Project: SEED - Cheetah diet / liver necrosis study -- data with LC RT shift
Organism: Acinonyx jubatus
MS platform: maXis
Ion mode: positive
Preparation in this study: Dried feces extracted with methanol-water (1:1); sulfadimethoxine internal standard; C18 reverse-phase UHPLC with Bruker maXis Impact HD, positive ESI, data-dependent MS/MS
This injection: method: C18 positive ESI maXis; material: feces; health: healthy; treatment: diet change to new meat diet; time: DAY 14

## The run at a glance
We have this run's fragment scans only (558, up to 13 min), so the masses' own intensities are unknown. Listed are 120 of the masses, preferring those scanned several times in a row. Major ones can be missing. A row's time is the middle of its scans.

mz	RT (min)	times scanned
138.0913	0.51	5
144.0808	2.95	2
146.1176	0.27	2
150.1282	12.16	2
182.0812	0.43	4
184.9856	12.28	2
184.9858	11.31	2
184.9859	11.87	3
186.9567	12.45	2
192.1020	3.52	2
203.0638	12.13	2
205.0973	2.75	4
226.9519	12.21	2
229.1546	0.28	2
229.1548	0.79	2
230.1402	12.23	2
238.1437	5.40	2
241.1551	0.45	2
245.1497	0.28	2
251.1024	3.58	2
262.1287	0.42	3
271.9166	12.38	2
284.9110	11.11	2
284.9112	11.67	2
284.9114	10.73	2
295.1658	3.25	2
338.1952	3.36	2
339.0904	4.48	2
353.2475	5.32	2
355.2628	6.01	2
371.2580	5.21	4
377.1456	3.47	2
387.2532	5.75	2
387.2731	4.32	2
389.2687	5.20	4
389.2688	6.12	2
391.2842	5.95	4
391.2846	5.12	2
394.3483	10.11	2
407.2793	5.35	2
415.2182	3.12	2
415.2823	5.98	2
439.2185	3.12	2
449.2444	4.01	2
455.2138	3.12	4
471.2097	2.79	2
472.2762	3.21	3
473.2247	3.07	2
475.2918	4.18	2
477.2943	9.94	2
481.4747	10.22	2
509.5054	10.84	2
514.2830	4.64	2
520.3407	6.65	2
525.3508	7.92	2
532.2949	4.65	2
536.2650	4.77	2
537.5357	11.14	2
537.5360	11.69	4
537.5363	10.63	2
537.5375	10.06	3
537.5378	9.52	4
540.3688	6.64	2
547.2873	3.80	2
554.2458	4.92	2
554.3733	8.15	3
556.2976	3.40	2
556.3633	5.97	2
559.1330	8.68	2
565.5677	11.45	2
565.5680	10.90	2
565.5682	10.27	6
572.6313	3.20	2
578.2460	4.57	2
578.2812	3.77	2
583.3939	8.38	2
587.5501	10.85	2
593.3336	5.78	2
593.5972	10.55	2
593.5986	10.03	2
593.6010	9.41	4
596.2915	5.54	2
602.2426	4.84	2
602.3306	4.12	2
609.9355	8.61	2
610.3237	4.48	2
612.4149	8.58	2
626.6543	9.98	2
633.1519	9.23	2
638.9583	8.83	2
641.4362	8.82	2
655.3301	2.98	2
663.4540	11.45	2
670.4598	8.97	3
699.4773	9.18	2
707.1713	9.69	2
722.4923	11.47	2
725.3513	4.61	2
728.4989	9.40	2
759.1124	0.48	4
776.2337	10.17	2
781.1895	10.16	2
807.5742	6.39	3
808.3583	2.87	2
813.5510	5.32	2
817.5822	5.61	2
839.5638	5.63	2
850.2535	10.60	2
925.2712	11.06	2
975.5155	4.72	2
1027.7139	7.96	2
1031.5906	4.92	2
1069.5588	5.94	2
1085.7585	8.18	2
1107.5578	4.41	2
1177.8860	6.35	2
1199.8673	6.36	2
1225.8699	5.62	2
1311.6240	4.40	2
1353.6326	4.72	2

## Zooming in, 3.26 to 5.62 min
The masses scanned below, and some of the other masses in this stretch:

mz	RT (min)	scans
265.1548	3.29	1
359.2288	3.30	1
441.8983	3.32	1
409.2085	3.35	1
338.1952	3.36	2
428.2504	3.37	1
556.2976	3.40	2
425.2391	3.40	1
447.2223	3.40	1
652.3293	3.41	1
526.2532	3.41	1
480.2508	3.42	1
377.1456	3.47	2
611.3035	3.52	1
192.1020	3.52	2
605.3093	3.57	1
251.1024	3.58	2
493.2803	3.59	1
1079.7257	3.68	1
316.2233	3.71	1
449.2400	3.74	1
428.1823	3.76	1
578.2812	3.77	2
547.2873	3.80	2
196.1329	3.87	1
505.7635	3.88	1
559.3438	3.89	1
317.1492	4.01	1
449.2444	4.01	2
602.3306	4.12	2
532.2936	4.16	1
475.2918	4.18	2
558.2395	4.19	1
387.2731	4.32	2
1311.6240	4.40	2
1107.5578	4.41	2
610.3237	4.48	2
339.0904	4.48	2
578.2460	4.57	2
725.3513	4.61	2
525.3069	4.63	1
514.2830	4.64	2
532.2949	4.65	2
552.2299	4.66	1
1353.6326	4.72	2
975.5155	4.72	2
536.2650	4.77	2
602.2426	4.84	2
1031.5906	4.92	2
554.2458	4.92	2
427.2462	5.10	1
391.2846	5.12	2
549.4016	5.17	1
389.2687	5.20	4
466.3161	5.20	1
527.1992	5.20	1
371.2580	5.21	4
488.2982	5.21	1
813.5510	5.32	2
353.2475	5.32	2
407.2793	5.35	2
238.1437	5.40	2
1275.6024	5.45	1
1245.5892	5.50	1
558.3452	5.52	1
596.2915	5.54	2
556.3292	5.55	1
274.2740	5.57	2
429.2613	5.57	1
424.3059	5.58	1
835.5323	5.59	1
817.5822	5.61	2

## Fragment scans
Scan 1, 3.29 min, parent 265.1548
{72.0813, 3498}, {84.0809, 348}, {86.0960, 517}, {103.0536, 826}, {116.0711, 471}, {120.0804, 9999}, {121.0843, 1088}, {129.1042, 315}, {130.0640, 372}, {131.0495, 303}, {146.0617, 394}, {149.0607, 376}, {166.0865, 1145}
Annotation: Ion C14H21N2O3+, likely [M+H]+ of C14H20N2O3; structure open. (p = 0.97). Likely class: Carboxylic acids and derivatives.
Assigned peaks: 166.0865 = C9H12NO2+ (loss of C5H9NO) | 120.0804 = C8H10N+ (loss of C6H11NO3) | 116.0711 = C5H10NO2+ (loss of C9H11NO) | 103.0536 = C8H7+ (loss of C6H14N2O3) | 86.0960 = C5H12N+ (loss of C9H9NO3) | 72.0813 = C4H10N+ (loss of C10H11NO3)
Structure candidates for C14H20N2O3 [M+H]+, most likely first: 0.10 Valylphenylalanine, CC(C)C(N)C(=O)NC(Cc1ccccc1)C(=O)O | 0.90 not listed

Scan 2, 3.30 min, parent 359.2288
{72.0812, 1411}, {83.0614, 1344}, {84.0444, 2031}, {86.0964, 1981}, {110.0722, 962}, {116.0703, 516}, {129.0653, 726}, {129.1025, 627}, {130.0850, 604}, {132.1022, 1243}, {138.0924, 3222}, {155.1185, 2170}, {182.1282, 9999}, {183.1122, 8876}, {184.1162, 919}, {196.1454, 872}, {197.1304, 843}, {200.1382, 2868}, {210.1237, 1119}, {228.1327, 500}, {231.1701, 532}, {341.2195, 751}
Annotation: Tentatively Gln-Val-Leu, CC(C)CC(NC(=O)C(NC(=O)C(N)CCC(N)=O)C(C)C)C(=O)O or a related isomer (C16H30N4O5, [M+H]+). (p = 0.52).
Assigned peaks: 341.2195 = C16H29N4O4+ (loss of H2O) | 231.1701 = C11H23N2O3+ (loss of C5H8N2O2) | 210.1237 = C10H16N3O2+ (loss of C6H15NO3) | 196.1454 = C10H18N3O+ (loss of C6H13NO4) | 183.1122 = C9H15N2O2+ (loss of C7H16N2O3) | 182.1282 = C9H16N3O+ (loss of C7H15NO4) | 155.1185 = C8H15N2O+ | 132.1022 = C6H14NO2+ | 129.1025 = C6H13N2O+ | 129.0653 = C5H9N2O2+ | 116.0703 = C5H10NO2+ | 110.0722 = C5H8N3+ | 86.0964 = C5H12N+ | 84.0444 = C4H6NO+ | 83.0614 = C4H7N2+ | 72.0812 = C4H10N+
Structure candidates for C16H30N4O5 [M+H]+, most likely first: 0.37 Gln-Val-Leu, CC(C)CC(NC(=O)C(NC(=O)C(N)CCC(N)=O)C(C)C)C(=O)O | 0.11 Gln-Val-Ile, CCC(C)C(NC(=O)C(NC(=O)C(N)CCC(N)=O)C(C)C)C(=O)O | 0.52 not listed

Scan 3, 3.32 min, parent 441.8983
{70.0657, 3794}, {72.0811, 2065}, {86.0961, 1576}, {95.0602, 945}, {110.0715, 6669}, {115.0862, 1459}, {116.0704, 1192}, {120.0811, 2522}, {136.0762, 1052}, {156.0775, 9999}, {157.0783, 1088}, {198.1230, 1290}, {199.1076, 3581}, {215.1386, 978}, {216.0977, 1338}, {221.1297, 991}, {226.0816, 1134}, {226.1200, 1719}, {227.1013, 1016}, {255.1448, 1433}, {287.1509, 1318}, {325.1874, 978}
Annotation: Small ions: 136.0762 C8H10NO+, 120.0811 C8H10N+, 116.0704 C5H10NO2+, 115.0862 C5H11N2O+, 110.0715 C5H8N3+, 95.0602 C5H7N2+, 86.0961 C5H12N+, 72.0811 C4H10N+, 70.0657 C4H8N+.

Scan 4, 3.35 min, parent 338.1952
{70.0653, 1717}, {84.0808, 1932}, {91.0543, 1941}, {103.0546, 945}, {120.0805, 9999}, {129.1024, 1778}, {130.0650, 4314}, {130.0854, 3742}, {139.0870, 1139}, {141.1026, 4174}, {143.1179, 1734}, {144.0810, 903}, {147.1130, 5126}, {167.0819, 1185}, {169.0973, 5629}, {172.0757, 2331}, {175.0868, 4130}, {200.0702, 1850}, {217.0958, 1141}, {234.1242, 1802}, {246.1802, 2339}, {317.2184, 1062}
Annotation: Small ions: 147.1130 C6H15N2O2+, 144.0810 C10H10N+, 143.1179 C7H15N2O+, 141.1026 C7H13N2O+, 139.0870 C7H11N2O+, 130.0650 C9H8N+, 129.1024 C6H13N2O+, 120.0805 C8H10N+, 103.0546 C8H7+, 91.0543 C7H7+, 84.0808 C5H10N+, 70.0653 C4H8N+.

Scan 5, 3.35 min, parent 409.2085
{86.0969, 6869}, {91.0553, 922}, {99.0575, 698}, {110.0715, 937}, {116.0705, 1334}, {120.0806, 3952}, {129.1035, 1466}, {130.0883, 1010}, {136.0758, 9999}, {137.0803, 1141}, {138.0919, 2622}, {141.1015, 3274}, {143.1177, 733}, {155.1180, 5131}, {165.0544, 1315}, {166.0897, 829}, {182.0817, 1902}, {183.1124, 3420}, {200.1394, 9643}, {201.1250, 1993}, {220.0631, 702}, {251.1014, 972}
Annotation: Tentatively Asn-Tyr-Leu, CC(C)CC(NC(=O)C(Cc1ccc(O)cc1)NC(=O)C(N)CC(N)=O)C(=O)O or a related isomer (C19H28N4O6, [M+H]+). (p = 0.52). Likely class: Polypeptides.
Assigned peaks: 200.1394 = C9H18N3O2+ | 183.1124 = C9H15N2O2+ | 182.0817 = C9H12NO3+ | 165.0544 = C9H9O3+ | 155.1180 = C8H15N2O+ | 143.1177 = C7H15N2O+ | 141.1015 = C7H13N2O+ | 138.0919 = C8H12NO+ | 136.0758 = C8H10NO+ | 120.0806 = C8H10N+ | 116.0705 = C5H10NO2+ | 110.0715 = C5H8N3+ | 86.0969 = C5H12N+

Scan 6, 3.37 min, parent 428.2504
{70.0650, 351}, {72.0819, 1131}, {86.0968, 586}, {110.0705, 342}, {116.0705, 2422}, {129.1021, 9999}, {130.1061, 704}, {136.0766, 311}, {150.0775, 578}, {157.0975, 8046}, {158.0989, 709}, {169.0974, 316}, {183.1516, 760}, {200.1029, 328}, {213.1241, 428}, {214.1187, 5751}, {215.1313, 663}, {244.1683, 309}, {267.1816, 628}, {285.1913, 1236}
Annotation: Tentatively CC(C)C(NC(=O)CN)C(=O)NCC(=O)NC(C(=O)N1CCCC1C(=O)O)C(C)C or a related isomer (C19H33N5O6, [M+H]+). (p = 0.60). Likely class: Polypeptides.
Assigned peaks: 285.1913 = C13H25N4O3+ (loss of C6H9NO3) | 267.1816 = C13H23N4O2+ (loss of C6H11NO4) | 214.1187 = C9H16N3O3+ | 213.1241 = C10H17N2O3+ | 157.0975 = C7H13N2O2+ | 150.0775 = C6H8N5+ | 129.1021 = C6H13N2O+ | 116.0705 = C5H10NO2+ | 86.0968 = C5H12N+

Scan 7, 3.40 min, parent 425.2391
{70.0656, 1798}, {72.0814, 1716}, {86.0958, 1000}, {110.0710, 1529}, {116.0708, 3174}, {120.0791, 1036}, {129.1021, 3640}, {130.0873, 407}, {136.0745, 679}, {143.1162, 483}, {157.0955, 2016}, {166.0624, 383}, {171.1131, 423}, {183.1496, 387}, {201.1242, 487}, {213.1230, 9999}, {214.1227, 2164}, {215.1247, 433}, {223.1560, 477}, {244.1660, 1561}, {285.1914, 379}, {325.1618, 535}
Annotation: Composition C20H33N4O6+; not identified further. A better scan would help confirm this. (p = 0.91).
Assigned peaks: 244.1660 = C11H22N3O3+ (loss of C9H11NO3) | 223.1560 = C11H19N4O+ | 214.1227 = C14H16NO+ | 213.1230 = C10H17N2O3+ | 201.1242 = C9H17N2O3+ | 171.1131 = C8H15N2O2+ | 130.0873 = C6H12NO2+ | 129.1021 = C6H13N2O+ | 116.0708 = C5H10NO2+ | 110.0710 = C5H8N3+ | 86.0958 = C5H12N+ | 72.0814 = C4H10N+ | 70.0656 = C4H8N+

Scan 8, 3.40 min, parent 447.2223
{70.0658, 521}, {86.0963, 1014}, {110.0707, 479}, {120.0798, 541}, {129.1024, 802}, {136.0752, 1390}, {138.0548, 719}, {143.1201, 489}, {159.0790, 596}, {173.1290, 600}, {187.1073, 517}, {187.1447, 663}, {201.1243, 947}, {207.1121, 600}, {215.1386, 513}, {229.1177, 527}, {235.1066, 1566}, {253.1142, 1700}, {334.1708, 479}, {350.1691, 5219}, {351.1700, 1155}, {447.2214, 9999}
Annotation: Ion C20H32N4NaO6+, likely [M+Na]+ of C20H32N4O6; structure open. A better scan would help confirm this. (p = 0.79).
Assigned peaks: 447.2214 = precursor | 350.1691 = C15H25N3NaO5+ (loss of C5H7NO) | 253.1142 = C7H17N4O6+ (loss of C13H15Na) | 229.1177 = C10H17N2O4+ | 215.1386 = C10H19N2O3+ | 207.1121 = C11H15N2O2+ | 187.1447 = C9H19N2O2+ | 187.1073 = C8H15N2O3+ | 173.1290 = C8H17N2O2+ | 138.0548 = C7H8NO2+ | 136.0752 = C8H10NO+ | 129.1024 = C6H13N2O+ | 110.0707 = C5H8N3+ | 86.0963 = C5H12N+ | 70.0658 = C4H8N+

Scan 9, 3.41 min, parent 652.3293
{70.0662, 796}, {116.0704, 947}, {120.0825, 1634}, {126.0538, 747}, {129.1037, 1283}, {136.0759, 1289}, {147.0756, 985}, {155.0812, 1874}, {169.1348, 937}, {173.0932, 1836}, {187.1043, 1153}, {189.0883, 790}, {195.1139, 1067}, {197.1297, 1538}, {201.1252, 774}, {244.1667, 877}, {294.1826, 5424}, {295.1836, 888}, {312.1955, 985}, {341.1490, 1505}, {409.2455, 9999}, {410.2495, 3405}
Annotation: Ion C29H46N7O10+, likely [M+H]+ of C29H45N7O10; structure open. (p = 0.90). Likely class: Polypeptides. A better scan would help confirm this.
Assigned peaks: 409.2455 = C20H33N4O5+ | 341.1490 = C19H21N2O4+ | 312.1955 = C20H26NO2+ | 294.1826 = C17H26O4+• | 189.0883 = C8H9N6+ | 155.0812 = C7H11N2O2+ | 147.0756 = C5H11N2O3+ | 136.0759 = C8H10NO+ | 116.0704 = C5H10NO2+

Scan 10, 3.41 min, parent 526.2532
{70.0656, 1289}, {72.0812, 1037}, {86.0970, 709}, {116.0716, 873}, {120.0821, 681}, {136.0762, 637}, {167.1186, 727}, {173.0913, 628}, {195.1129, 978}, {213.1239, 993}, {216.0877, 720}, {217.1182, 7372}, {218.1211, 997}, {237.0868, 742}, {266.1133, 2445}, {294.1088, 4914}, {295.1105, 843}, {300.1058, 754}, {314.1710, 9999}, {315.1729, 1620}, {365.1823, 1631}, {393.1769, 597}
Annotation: Small ions: 167.1186 C9H15N2O+, 136.0762 C8H10NO+, 86.0970 C5H12N+, 72.0812 C4H10N+, 70.0656 C4H8N+.

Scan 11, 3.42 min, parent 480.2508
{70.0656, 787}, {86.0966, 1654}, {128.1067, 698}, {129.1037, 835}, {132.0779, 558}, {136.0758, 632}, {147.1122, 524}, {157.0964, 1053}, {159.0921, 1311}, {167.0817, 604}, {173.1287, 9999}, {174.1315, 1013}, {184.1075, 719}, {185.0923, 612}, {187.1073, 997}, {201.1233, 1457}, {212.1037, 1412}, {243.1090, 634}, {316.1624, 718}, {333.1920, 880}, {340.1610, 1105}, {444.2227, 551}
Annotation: Small ions: 173.1287 C8H17N2O2+, 167.0817 C8H11N2O2+, 159.0921 C10H11N2+, 136.0758 C8H10NO+, 128.1067 C7H14NO+, 86.0966 C5H12N+, 70.0656 C4H8N+.

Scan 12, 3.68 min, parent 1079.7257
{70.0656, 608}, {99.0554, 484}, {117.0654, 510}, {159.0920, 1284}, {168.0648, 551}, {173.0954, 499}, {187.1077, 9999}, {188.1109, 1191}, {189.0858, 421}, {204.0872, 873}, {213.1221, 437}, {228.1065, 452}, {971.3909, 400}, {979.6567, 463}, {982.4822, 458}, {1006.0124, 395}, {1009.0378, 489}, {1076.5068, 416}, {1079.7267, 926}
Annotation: Small ions: 159.0920 C10H11N2+, 117.0654 C4H9N2O2+, 70.0656 C4H8N+.

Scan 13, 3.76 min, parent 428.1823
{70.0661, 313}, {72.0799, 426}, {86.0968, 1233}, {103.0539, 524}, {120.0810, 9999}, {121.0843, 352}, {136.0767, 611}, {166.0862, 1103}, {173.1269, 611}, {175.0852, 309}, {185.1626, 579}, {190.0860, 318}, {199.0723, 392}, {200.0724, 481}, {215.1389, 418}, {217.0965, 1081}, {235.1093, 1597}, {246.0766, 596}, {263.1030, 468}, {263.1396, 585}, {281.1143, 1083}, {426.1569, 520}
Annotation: Tentatively Phe-Asp-Phe, NC(Cc1ccccc1)C(=O)NC(CC(=O)O)C(=O)NC(Cc1ccccc1)C(=O)O or a related isomer (C22H25N3O6, [M+H]+). (p = 0.63).
Assigned peaks: 281.1143 = C13H17N2O5+ (loss of C9H9NO) | 263.1396 = C14H19N2O3+ (loss of C8H7NO3) | 263.1030 = C13H15N2O4+ (loss of C9H11NO2) | 246.0766 = C13H12NO4+ (loss of C9H14N2O2) | 217.0965 = C12H13N2O2+ | 215.1389 = C10H19N2O3+ | 166.0862 = C9H12NO2+ | 136.0767 = C8H10NO+ | 120.0810 = C8H10N+ | 103.0539 = C8H7+ | 86.0968 = C5H12N+ | 72.0799 = C4H10N+

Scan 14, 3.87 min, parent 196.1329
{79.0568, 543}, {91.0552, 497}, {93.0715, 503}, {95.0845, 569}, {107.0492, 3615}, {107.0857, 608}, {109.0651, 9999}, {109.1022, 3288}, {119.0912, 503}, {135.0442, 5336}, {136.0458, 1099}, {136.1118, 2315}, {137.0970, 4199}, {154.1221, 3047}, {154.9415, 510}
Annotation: Ion formula probably C11H18NO2+. May be an in-source fragment. (p = 0.62).
Assigned peaks: 154.1221 = C9H16NO+ (loss of C2H2O) | 137.0970 = C9H13O+ (loss of C2H5NO) | 136.1118 = C9H14N+ (loss of C2H4O2) | 109.1022 = C8H13+ (loss of C3H5NO2) | 109.0651 = C7H9O+ (loss of C4H9NO) | 107.0857 = C8H11+ (loss of C3H7NO2) | 107.0492 = C7H7O+ (loss of C4H11NO) | 91.0552 = C7H7+ (loss of C4H11NO2)

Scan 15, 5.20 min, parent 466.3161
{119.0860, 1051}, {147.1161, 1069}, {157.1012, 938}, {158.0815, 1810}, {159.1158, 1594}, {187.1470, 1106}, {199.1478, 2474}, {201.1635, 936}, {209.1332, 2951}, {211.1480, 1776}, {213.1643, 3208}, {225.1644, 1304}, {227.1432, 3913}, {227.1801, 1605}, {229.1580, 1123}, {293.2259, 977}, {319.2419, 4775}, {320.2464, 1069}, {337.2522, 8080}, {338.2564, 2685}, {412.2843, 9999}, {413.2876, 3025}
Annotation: Neutral formula C26H43NO6 ([M+H]+); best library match glycocholic acid, SMILES N(CC(=O)O)C(=O)CCC(C)C1CCC2C3C(O)CC4CC(O)CCC4(C)C3CC(O)C12C. Class: Steroids and steroid derivatives.
Assigned peaks: 412.2843 = C26H38NO3+ (loss of 3 H2O) | 337.2522 = C24H33O+ | 319.2419 = C24H31+ | 229.1580 = C16H21O+ | 227.1801 = C17H23+ | 227.1432 = C16H19O+ | 225.1644 = C17H21+ | 213.1643 = C16H21+ | 211.1480 = C16H19+ | 209.1332 = C16H17+ | 201.1635 = C15H21+ | 199.1478 = C15H19+ | 158.0815 = C7H12NO3+ (*C(C)CCC(=O)NCC(=O)O) | 157.1012 = C12H13+ | 147.1161 = C11H15+ | 119.0860 = C9H11+

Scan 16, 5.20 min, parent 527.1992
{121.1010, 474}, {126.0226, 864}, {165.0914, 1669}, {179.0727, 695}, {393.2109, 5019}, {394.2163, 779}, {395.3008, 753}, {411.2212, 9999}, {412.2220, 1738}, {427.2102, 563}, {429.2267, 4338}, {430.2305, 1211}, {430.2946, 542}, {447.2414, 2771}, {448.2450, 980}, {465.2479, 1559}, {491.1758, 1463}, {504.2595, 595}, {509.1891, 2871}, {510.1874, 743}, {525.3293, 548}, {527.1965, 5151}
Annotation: Precursor loses H2O to 509.1891, SO3 to 447.2414. Small ions: 165.0914 C10H13O2+. Tentative formulas, best first: C23H35N4O6S2+, score 0.16.

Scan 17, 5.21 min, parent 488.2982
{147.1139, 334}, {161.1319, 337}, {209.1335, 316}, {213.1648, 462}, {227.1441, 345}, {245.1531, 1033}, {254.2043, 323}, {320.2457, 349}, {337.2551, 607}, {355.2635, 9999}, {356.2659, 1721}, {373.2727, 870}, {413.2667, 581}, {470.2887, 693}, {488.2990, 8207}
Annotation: Appears at about the same time as scan 15, and together they fit one molecule, C26H43NO6, as [M+H]+ there and [M+Na]+ here. Without that clue: [M+Na]+ of C26H43NO6; best candidate, uncertain: CC(CCC(=O)O)C1CCC2C3C(O)CC4CC(NCC(=O)O)CCC4(C)C3CC(O)C12C. (p = 0.61). Likely class: Steroids and steroid derivatives.
Assigned peaks: 488.2990 = precursor | 470.2887 = C26H41NNaO5+ (loss of H2O) | 413.2667 = C24H38NaO4+ (loss of C2H5NO2) | 355.2635 = C24H35O2+ | 245.1531 = C16H21O2+ | 213.1648 = C16H21+
Structure candidates for C26H43NO6 [M+Na]+, most likely first: 0.61 CC(CCC(=O)O)C1CCC2C3C(O)CC4CC(NCC(=O)O)CCC4(C)C3CC(O)C12C | 0.06 CC(CCC(=O)O)C1CCC2C3C(O)CC4CC(O)CC(C(=O)CN)C4(C)C3CC(O)C12C | 0.03 CC(CCC(=O)O)C1CCC2C3C(O)CC4CC(OC(=O)CN)CCC4(C)C3CC(O)C12C | 0.30 not listed

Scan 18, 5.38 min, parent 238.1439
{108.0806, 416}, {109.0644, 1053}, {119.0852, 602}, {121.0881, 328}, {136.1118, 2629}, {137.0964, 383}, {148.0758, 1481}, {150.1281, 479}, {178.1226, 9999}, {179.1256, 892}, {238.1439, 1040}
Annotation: Ion C13H20NO3+, likely [M+H]+ of C13H19NO3; structure open. (p = 0.86).
Assigned peaks: 238.1439 = precursor | 178.1226 = C11H16NO+ (loss of C2H4O2) | 150.1281 = C10H16N+ (loss of C3H4O3) | 148.0758 = C9H10NO+ (loss of C4H10O2) | 136.1118 = C9H14N+ (loss of C4H6O3) | 119.0852 = C9H11+ (loss of C4H9NO3) | 109.0644 = C7H9O+ (loss of C6H11NO2) | 108.0806 = C7H10N+ (loss of C6H10O3)

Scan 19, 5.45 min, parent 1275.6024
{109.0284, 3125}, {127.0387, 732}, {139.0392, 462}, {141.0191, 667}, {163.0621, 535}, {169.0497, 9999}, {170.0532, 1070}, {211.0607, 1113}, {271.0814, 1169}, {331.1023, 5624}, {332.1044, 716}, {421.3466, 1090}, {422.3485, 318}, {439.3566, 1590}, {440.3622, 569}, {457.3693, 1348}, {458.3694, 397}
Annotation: Likely Soyasaponin Af, CC(=O)OCC1OC(OC2C(O)COC(OC3C(O)C(C)(C)CC4C5=CCC6C7(C)CCC(OC8OC(C(=O)O)C(O)C(O)C8OC8OC(CO)C(O)C(O)C8O)C(C)(CO)C7CCC6(C)C5(C)CCC43C)C2O)C(OC(C)=O)C(OC(C)=O)C1OC(C)=O or a close isomer (C61H94O28, [M+H]+). (p = 0.78). Likely class: Organooxygen compounds.
Assigned peaks: 457.3693 = C30H49O3+ | 439.3566 = C30H47O2+ | 421.3466 = C30H45O+ | 331.1023 = C14H19O9+ | 271.0814 = C12H15O7+ | 211.0607 = C10H11O5+ | 169.0497 = C8H9O4+ | 141.0191 = C6H5O4+ | 139.0392 = C7H7O3+ | 127.0387 = C6H7O3+ | 109.0284 = C6H5O2+

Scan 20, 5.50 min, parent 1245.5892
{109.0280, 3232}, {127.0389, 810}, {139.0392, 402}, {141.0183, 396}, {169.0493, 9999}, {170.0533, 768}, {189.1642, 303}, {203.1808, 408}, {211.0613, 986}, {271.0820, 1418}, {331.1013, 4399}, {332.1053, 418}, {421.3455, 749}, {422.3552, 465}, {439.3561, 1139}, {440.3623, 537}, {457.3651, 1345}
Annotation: Tentatively Soyasaponin Ah, CC(=O)OCC1OC(OC2C(O)COC(OC3C(O)C(C)(C)CC4C5=CCC6C7(C)CCC(OC8OC(C(=O)O)C(O)C(O)C8OC8OCC(O)C(O)C8O)C(C)(CO)C7CCC6(C)C5(C)CCC43C)C2O)C(OC(C)=O)C(OC(C)=O)C1OC(C)=O or a related isomer (C60H92O27, [M+H]+). (p = 0.69). Likely class: Prenol lipids.
Assigned peaks: 439.3561 = C30H47O2+ | 421.3455 = C30H45O+ | 331.1013 = C14H19O9+ | 271.0820 = C12H15O7+ | 169.0493 = C8H9O4+ | 139.0392 = C7H7O3+ | 127.0389 = C6H7O3+ | 109.0280 = C6H5O2+

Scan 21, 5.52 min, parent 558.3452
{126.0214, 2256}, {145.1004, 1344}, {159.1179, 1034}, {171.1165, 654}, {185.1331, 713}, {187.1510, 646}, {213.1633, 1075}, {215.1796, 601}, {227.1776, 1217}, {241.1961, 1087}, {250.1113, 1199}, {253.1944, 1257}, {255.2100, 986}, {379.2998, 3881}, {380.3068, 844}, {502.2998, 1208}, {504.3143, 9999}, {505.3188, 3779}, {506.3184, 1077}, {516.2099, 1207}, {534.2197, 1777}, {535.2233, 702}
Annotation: Ion C29H52NO7S+, likely [M+H]+ of C29H51NO7S; structure open. (p = 0.90). Likely class: Steroids and steroid derivatives.
Assigned peaks: 504.3143 = C29H46NO4S+ (loss of 3 H2O) | 379.2998 = C27H39O+ | 255.2100 = C19H27+ | 253.1944 = C19H25+ | 250.1113 = C10H20NO4S+ | 241.1961 = C18H25+ | 215.1796 = C16H23+ | 213.1633 = C16H21+ | 187.1510 = C11H23S+ | 185.1331 = C14H17+ | 171.1165 = C13H15+ | 145.1004 = C11H13+ | 126.0214 = C2H8NO3S+
Structure candidates for C29H51NO7S [M+H]+, most likely first: 0.44 CC(CCCC(C)C1CCC2C3C(O)CC4CC(O)CCC4(C)C3CC(O)C12C)C(=O)NCCS(=O)(=O)O | 0.56 not listed

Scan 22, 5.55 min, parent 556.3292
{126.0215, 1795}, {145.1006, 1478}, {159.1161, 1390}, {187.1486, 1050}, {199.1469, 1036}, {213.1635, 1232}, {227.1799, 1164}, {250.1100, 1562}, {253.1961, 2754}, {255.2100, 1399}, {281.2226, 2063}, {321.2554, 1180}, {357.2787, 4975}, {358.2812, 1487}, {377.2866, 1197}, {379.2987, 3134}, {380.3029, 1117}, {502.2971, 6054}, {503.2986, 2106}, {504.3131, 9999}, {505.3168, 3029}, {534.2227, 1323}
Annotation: Composition C29H50NO7S+; not identified further. (p = 0.95). Likely class: Steroids and steroid derivatives.
Assigned peaks: 502.2971 = C29H44NO4S+ (loss of 3 H2O) | 379.2987 = C27H39O+ | 377.2866 = C24H41OS+ (loss of C5H9NO6) | 357.2787 = C24H37O2+ (loss of C5H13NO5S) | 255.2100 = C19H27+ | 253.1961 = C19H25+ | 250.1100 = C10H20NO4S+ | 227.1799 = C17H23+ | 213.1635 = C16H21+ | 187.1486 = C14H19+ | 159.1161 = C12H15+ | 145.1006 = C11H13+ | 126.0215 = C2H8NO3S+

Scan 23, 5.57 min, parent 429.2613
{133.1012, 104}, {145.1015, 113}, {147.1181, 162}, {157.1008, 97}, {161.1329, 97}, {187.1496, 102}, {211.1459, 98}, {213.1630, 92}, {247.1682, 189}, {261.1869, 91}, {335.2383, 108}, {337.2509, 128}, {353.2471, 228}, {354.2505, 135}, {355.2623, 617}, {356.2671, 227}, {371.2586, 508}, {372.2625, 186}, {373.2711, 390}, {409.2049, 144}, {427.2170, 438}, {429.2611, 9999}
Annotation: Tentatively 3-Dehydrocholic acid, CC(CCC(=O)O)C1CCC2C3C(O)CC4CC(=O)CCC4(C)C3CC(O)C12C or a related isomer (C24H38O5, [M+Na]+). (p = 0.63).
Assigned peaks: 429.2611 = precursor | 373.2711 = C22H38NaO3+ (loss of C2O2) | 371.2586 = C24H35O3+ | 355.2623 = C24H35O2+ | 353.2471 = C24H33O2+ | 337.2509 = C22H34NaO+ (loss of C2H4O4) | 213.1630 = C16H21+ | 161.1329 = C12H17+ | 157.1008 = C12H13+ | 145.1015 = C11H13+ | 133.1012 = C10H13+
Structure candidates for C24H38O5 [M+Na]+, most likely first: 0.39 3-Dehydrocholic acid, CC(CCC(=O)O)C1CCC2C3C(O)CC4CC(=O)CCC4(C)C3CC(O)C12C | 0.04 CC(CCC(=O)O)C1CCC2C3CCC4CC(O)CC(=O)C4(C)C3CC(O)C12C | 0.03 CC(CCC(=O)O)C1CC(O)C2=C3CCC4CC(O)CCC4(C)C3CC(O)C21C | 0.54 not listed

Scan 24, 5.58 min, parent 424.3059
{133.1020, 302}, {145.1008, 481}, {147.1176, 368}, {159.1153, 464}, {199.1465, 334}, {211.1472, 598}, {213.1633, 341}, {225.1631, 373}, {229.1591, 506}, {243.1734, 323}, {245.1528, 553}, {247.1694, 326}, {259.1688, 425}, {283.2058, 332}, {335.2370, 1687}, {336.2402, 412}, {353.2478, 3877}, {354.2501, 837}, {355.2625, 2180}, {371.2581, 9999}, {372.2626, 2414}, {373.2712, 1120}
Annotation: Elutes with scan 23, and together they fit one molecule, C24H38O5, as [M+Na]+ there and [M+NH4]+ here. Likely 3-Dehydrocholic acid, CC(CCC(=O)O)C1CCC2C3C(O)CC4CC(=O)CCC4(C)C3CC(O)C12C or a close isomer (C24H38O5, [M+NH4]+). (p = 0.86). Likely class: Steroids and steroid derivatives.
Assigned peaks: 371.2581 = C24H35O3+ (loss of 2 H2O + NH3) | 353.2478 = C24H33O2+ | 335.2370 = C24H31O+ | 229.1591 = C16H21O+ | 211.1472 = C16H19+ | 145.1008 = C11H13+
Structure candidates for C24H38O5 [M+NH4]+, most likely first: 0.38 3-Dehydrocholic acid, CC(CCC(=O)O)C1CCC2C3C(O)CC4CC(=O)CCC4(C)C3CC(O)C12C | 0.62 not listed

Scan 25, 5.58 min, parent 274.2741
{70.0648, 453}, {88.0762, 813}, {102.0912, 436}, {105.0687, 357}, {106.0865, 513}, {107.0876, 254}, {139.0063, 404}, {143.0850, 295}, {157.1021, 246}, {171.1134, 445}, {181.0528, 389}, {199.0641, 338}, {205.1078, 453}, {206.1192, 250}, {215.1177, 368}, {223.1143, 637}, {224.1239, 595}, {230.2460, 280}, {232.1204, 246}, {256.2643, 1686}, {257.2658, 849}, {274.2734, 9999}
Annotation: Composition C16H36NO2+; not identified further.

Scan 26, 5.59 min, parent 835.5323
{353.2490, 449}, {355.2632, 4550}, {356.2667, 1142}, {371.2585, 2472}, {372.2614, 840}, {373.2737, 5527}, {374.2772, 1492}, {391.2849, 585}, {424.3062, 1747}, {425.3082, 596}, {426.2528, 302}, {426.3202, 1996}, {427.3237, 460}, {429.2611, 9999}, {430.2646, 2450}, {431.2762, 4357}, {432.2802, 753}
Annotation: Elutes with scan 24, and the two masses fit one molecule, C24H38O5, as [M+NH4]+ there and [2M+Na]+ here. Tentatively 3-Dehydrocholic acid, CC(CCC(=O)O)C1CCC2C3C(O)CC4CC(=O)CCC4(C)C3CC(O)C12C or a related isomer (C24H38O5, [2M+Na]+). Another ion of the same compound would help confirm this. (p = 0.60).
Assigned peaks: 431.2762 = C24H40NaO5+ | 429.2611 = C24H38NaO5+ | 391.2849 = C24H39O4+ | 373.2737 = C24H37O3+ | 371.2585 = C24H35O3+ | 355.2632 = C24H35O2+

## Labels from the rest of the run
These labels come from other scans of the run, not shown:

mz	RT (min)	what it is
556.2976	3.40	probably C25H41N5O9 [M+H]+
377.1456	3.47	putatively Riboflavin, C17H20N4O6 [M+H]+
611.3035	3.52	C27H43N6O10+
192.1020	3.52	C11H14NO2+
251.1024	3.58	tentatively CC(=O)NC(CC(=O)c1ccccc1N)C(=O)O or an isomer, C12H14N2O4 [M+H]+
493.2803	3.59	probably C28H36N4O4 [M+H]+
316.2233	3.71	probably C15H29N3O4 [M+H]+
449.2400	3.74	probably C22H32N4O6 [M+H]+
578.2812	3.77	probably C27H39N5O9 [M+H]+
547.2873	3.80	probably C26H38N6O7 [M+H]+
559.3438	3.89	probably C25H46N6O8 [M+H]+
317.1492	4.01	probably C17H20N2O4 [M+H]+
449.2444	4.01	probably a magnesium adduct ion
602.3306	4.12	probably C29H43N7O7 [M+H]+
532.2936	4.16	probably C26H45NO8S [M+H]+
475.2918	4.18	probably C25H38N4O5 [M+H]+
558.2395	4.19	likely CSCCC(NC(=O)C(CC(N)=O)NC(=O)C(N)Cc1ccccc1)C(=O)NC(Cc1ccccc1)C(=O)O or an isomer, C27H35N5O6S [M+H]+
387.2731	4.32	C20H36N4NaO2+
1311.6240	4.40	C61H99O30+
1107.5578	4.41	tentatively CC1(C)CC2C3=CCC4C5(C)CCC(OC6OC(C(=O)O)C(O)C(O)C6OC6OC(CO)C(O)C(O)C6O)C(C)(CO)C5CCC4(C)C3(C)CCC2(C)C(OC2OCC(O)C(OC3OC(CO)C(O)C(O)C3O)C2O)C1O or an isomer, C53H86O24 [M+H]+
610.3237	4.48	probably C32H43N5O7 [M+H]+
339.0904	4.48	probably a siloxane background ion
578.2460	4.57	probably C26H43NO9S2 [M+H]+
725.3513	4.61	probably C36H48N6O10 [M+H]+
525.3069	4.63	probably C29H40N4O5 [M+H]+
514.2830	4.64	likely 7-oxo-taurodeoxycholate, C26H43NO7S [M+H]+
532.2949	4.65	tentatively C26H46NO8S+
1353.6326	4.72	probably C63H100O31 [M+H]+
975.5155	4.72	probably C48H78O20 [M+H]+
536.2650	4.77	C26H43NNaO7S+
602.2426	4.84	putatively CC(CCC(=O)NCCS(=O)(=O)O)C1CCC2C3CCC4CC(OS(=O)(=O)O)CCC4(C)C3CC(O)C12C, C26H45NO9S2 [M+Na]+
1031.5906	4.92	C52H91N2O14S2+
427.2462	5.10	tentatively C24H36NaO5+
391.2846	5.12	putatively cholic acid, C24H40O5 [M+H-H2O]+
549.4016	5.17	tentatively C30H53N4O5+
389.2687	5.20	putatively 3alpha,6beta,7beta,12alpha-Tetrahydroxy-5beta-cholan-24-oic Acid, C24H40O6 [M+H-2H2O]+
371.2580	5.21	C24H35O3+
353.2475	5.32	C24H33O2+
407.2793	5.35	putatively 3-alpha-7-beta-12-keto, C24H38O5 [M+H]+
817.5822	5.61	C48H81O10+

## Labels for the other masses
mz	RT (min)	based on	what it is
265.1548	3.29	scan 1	probably C14H20N2O3 [M+H]+
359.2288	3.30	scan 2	tentatively Gln-Val-Leu or an isomer, C16H30N4O5 [M+H]+
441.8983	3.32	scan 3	no label
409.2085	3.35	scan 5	tentatively Asn-Tyr-Leu or an isomer, C19H28N4O6 [M+H]+
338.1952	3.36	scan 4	no label
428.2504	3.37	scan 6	tentatively CC(C)C(NC(=O)CN)C(=O)NCC(=O)NC(C(=O)N1CCCC1C(=O)O)C(C)C or an isomer, C19H33N5O6 [M+H]+
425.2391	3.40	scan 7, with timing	probably [M+H]+ of the molecule that gives 447.2223 (C20H32N4O6)
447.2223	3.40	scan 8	probably C20H32N4O6 [M+Na]+
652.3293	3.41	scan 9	probably C29H45N7O10 [M+H]+
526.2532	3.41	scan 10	no label
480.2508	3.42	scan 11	no label
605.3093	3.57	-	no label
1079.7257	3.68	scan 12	no label
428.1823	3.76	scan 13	tentatively Phe-Asp-Phe or an isomer, C22H25N3O6 [M+H]+
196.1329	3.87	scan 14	tentatively C11H18NO2+
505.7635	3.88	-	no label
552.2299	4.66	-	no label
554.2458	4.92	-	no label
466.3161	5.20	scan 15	putatively glycocholic acid, C26H43NO6 [M+H]+
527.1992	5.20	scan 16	no label
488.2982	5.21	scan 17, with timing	tentatively CC(CCC(=O)O)C1CCC2C3C(O)CC4CC(NCC(=O)O)CCC4(C)C3CC(O)C12C, C26H43NO6 [M+Na]+, though it may just be [M+Na]+ of the molecule that gives 466.3161 (putatively glycocholic acid)
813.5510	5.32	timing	probably [2M+H]+ of the molecule that gives 407.2793 (putatively 3-alpha-7-beta-12-keto)
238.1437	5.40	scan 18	probably C13H19NO3 [M+H]+
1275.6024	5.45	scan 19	likely Soyasaponin Af or an isomer, C61H94O28 [M+H]+
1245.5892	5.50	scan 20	tentatively Soyasaponin Ah or an isomer, C60H92O27 [M+H]+
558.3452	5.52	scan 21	probably C29H51NO7S [M+H]+
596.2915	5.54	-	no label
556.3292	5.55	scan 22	C29H50NO7S+
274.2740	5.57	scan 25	probably C16H36NO2+
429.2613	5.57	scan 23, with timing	probably [M+Na]+ of the molecule that gives 424.3059 (likely 3-Dehydrocholic acid or an isomer)
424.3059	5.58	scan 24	likely 3-Dehydrocholic acid or an isomer, C24H38O5 [M+NH4]+
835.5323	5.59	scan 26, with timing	probably [2M+Na]+ of the molecule that gives 424.3059 (likely 3-Dehydrocholic acid or an isomer)

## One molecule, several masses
- At 3.40 min, 2 masses probably come from one molecule, C20H32N4O6: 447.2223 [M+Na]+ and 425.2391 [M+H]+.
- At 5.35 min, 2 masses probably come from one molecule, putatively 3-alpha-7-beta-12-keto (C24H38O5): 407.2793 [M+H]+ and 813.5510 [2M+H]+.
- At 5.58 min, 3 masses probably come from one molecule, likely 3-Dehydrocholic acid or an isomer (C24H38O5): 424.3059 [M+NH4]+, 429.2613 [M+Na]+ and 835.5323 [2M+Na]+.